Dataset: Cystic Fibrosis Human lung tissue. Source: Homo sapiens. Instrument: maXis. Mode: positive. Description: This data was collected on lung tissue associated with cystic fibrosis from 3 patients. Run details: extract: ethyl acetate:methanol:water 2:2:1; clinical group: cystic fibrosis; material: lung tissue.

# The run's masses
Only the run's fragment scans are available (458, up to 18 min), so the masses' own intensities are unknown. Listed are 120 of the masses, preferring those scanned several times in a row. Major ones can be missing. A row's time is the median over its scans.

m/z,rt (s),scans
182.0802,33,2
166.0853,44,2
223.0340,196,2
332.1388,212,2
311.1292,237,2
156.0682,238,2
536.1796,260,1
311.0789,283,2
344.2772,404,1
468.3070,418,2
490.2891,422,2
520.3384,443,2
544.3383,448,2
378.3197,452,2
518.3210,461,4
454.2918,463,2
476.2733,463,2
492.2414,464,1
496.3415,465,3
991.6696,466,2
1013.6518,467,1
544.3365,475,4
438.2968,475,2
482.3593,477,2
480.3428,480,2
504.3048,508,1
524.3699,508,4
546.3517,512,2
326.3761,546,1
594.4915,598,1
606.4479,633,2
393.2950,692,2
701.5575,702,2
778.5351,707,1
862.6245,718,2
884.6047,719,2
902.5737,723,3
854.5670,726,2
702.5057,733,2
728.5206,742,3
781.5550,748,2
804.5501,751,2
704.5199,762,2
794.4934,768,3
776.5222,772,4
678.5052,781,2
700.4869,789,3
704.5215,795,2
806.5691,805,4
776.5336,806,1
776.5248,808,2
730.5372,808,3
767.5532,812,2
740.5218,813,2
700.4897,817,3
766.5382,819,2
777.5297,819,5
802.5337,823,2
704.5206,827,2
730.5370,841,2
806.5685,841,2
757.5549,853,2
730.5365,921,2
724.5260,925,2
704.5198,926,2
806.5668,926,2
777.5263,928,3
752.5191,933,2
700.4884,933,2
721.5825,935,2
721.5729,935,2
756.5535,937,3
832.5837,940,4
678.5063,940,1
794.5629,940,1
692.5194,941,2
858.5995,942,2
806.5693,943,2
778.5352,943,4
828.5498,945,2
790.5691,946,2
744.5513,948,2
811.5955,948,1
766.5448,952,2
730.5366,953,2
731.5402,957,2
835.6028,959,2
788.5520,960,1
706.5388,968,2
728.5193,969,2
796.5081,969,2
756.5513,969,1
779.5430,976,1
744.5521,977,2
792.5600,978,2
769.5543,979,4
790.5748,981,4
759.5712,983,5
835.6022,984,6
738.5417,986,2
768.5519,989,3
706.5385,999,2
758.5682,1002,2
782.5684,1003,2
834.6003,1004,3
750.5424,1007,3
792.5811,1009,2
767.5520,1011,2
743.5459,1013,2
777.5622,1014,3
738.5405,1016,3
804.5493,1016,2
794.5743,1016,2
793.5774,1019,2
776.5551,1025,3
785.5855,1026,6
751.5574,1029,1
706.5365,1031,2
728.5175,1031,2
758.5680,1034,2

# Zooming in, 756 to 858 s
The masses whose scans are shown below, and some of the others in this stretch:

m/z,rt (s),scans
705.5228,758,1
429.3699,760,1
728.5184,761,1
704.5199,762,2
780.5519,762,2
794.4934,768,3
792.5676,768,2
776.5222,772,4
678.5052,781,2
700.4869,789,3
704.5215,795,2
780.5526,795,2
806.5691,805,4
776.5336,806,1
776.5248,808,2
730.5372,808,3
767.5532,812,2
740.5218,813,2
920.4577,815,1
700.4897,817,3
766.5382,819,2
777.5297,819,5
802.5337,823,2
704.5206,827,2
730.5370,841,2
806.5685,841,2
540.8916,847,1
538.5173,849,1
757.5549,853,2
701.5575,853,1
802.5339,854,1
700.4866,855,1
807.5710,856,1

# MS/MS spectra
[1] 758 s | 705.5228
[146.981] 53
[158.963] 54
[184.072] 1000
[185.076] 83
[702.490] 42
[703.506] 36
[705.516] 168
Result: Likely the lipid PC 30:1 (C38H74NO8P, [M+H]+). What was isolated is the M+1 isotope of that ion.

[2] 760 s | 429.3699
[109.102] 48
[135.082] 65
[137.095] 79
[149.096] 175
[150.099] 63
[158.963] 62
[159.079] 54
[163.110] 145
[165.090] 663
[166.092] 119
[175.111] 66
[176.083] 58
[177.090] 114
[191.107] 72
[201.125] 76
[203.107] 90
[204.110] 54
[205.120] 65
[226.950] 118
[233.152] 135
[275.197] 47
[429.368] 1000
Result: Tentative composition C29H49O2+.
Fragment ions:
429.368: C29H49O2+ (precursor)
233.152: C15H21O2+
203.107: C13H15O2+
191.107: C12H15O2+
177.090: C11H13O2+
175.111: C12H15O+
165.090: C10H13O2+
163.110: C11H15O+
159.079: C11H11O+
149.096: C10H13O+
137.095: C9H13O+
109.102: C8H13+

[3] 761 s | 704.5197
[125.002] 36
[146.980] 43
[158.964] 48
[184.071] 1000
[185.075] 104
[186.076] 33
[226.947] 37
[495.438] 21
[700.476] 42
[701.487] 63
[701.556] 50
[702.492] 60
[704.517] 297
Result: Likely formula C38H74NO8P ([M+H]+, ion C38H75NO8P+).

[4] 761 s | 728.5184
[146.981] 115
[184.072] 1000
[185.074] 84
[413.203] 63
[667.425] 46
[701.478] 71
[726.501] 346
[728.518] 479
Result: Likely formula C40H74NO8P ([M+H]+, ion C40H75NO8P+). Likely class: Glycerophospholipids.

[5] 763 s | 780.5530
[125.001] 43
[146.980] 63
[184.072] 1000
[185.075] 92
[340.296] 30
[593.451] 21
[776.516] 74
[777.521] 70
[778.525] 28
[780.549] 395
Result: Likely formula C44H78NO8P ([M+H]+, ion C44H79NO8P+).

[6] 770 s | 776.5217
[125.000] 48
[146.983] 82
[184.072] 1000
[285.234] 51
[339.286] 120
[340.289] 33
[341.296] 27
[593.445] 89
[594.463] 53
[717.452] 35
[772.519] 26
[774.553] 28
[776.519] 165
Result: Likely formula C44H74NO8P ([M+H]+, ion C44H75NO8P+).
Fragment ions:
776.519: C44H75NO8P+ (precursor)
339.286: C21H39O3+

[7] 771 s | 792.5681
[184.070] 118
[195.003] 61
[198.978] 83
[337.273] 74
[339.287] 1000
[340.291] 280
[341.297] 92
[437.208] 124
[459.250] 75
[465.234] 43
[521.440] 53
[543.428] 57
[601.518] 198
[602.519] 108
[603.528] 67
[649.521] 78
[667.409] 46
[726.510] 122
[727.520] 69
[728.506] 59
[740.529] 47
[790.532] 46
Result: Likely formula C42H79O10P ([M+NH4]+, ion C42H83NO10P+). Likely class: Glycerophospholipids.
Fragment ions:
726.510: C40H73NO8P+
601.518: C39H69O4+
543.428: C31H59O7+
521.440: C29H61O7+
339.287: C21H39O3+
337.273: C21H37O3+
198.978: C7H4O5P+

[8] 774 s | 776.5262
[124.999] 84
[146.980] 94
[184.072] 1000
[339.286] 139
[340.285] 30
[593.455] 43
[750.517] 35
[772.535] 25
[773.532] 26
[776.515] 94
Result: Likely formula C44H74NO8P ([M+H]+, ion C44H75NO8P+). Likely class: Glycerophospholipids.
Fragment ions:
776.515: C44H75NO8P+ (precursor)
339.286: C21H39O3+

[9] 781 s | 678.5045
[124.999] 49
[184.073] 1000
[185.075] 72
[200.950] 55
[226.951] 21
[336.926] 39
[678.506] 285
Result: Lipid: PC 28:0 (C36H72NO8P, [M+H]+).

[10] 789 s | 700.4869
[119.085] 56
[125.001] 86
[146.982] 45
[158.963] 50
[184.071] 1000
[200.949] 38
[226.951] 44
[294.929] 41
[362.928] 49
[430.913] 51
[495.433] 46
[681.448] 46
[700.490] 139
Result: Likely formula C38H70NO8P ([M+H]+, ion C38H71NO8P+). This scan alone may not settle the call.
Fragment ions:
700.490: C38H71NO8P+ (precursor)
119.085: C9H11+

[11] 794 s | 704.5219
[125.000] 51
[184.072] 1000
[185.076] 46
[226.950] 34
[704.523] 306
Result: Level 3: PC 30:1 | C38H74NO8P | [M+H]+.

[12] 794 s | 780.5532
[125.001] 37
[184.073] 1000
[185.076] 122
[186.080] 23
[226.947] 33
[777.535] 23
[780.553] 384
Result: [M+H]+ of PC 36:5, C44H78NO8P (rule-based lipid annotation). Only the total of carbons and double bonds is known.

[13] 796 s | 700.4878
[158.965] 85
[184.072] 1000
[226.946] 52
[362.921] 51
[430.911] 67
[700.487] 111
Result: PC 30:3, C38H70NO8P, [M+H]+; phosphatidylcholine by its class-specific fragments. Sum composition; the individual chains are not resolved.

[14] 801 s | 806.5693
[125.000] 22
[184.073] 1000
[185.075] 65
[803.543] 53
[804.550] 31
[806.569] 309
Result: Fragments are those of a phosphatidylcholine. Mass fits PC 38:6, C46H80NO8P, as [M+H]+. Only the total of carbons and double bonds is known.

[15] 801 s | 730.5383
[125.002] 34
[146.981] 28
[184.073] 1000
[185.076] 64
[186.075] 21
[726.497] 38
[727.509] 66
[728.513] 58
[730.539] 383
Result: Likely formula C40H76NO8P ([M+H]+, ion C40H77NO8P+). Likely class: Glycerophospholipids.

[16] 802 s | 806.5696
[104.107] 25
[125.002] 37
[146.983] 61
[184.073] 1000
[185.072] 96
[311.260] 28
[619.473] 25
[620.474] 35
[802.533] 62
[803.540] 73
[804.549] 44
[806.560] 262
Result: Likely formula C46H80NO8P ([M+H]+, ion C46H81NO8P+).

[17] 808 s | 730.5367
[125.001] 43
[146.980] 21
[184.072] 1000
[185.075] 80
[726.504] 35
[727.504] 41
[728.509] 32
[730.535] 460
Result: Likely formula C40H76NO8P ([M+H]+, ion C40H77NO8P+). Likely class: Glycerophospholipids.

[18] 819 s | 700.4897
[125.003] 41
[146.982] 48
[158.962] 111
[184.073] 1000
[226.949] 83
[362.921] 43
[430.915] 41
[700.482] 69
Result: Tentatively the lipid PC 30:3 (C38H70NO8P, [M+H]+).

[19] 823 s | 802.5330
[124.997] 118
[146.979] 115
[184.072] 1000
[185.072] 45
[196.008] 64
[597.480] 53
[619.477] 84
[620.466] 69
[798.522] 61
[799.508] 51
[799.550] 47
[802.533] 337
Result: Likely the lipid PC 38:8 (C46H76NO8P, [M+H]+). This scan alone may not settle the call.

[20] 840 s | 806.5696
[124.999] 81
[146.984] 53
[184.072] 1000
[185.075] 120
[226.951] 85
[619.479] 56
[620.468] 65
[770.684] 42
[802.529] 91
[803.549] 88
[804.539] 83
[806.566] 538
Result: Likely formula C46H80NO8P ([M+H]+, ion C46H81NO8P+).
Fragment ions:
806.566: C46H81NO8P+ (precursor)
620.468: C33H67NO7P+

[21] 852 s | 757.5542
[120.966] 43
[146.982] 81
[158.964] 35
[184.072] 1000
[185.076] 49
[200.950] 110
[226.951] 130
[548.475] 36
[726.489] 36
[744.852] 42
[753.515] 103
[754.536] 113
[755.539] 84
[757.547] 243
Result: Tentatively the lipid PC 34:3 (C42H78NO8P, [M+H]+). What was isolated is the M+1 isotope of that ion.

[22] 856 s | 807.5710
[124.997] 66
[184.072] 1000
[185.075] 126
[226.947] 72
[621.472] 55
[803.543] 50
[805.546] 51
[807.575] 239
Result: Likely the lipid PC 38:6 (C46H80NO8P, [M+H]+). What was isolated is the M+1 isotope of that ion.

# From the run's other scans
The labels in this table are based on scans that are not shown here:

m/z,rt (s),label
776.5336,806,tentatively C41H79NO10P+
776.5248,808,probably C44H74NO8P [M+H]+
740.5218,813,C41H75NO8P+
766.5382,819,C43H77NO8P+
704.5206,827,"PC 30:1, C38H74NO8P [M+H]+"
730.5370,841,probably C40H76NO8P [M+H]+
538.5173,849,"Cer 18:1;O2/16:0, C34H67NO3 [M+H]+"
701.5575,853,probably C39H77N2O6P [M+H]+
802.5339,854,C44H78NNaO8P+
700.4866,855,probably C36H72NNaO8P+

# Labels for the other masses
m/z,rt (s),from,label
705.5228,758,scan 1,perhaps an isotope peak of C38H75NO8P+
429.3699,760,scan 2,tentatively C29H49O2+
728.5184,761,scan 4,probably C40H74NO8P [M+H]+
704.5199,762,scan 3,probably C38H74NO8P [M+H]+
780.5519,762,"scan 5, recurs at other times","probably C44H78NO8P [M+H]+ (perhaps background, or a peak's tail)"
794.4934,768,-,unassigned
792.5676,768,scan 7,probably C42H79O10P [M+NH4]+
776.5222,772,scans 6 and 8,probably C44H74NO8P [M+H]+
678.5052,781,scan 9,"PC 28:0, C36H72NO8P [M+H]+"
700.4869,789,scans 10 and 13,"PC 30:3, C38H70NO8P [M+H]+"
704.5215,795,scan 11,"PC 30:1, C38H74NO8P [M+H]+"
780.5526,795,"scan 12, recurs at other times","PC 36:5, C44H78NO8P [M+H]+ (perhaps background, or a peak's tail)"
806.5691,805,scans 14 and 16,"PC 38:6, C46H80NO8P [M+H]+"
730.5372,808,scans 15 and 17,probably C40H76NO8P [M+H]+
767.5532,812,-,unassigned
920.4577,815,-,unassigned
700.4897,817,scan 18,"tentatively PC 30:3, C38H70NO8P [M+H]+"
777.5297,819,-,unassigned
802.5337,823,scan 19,"likely PC 38:8, C46H76NO8P [M+H]+"
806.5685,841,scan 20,probably C46H80NO8P [M+H]+
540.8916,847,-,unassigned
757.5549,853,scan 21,perhaps an isotope peak of C42H79NO8P+
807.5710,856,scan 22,perhaps an isotope peak of C46H81NO8P+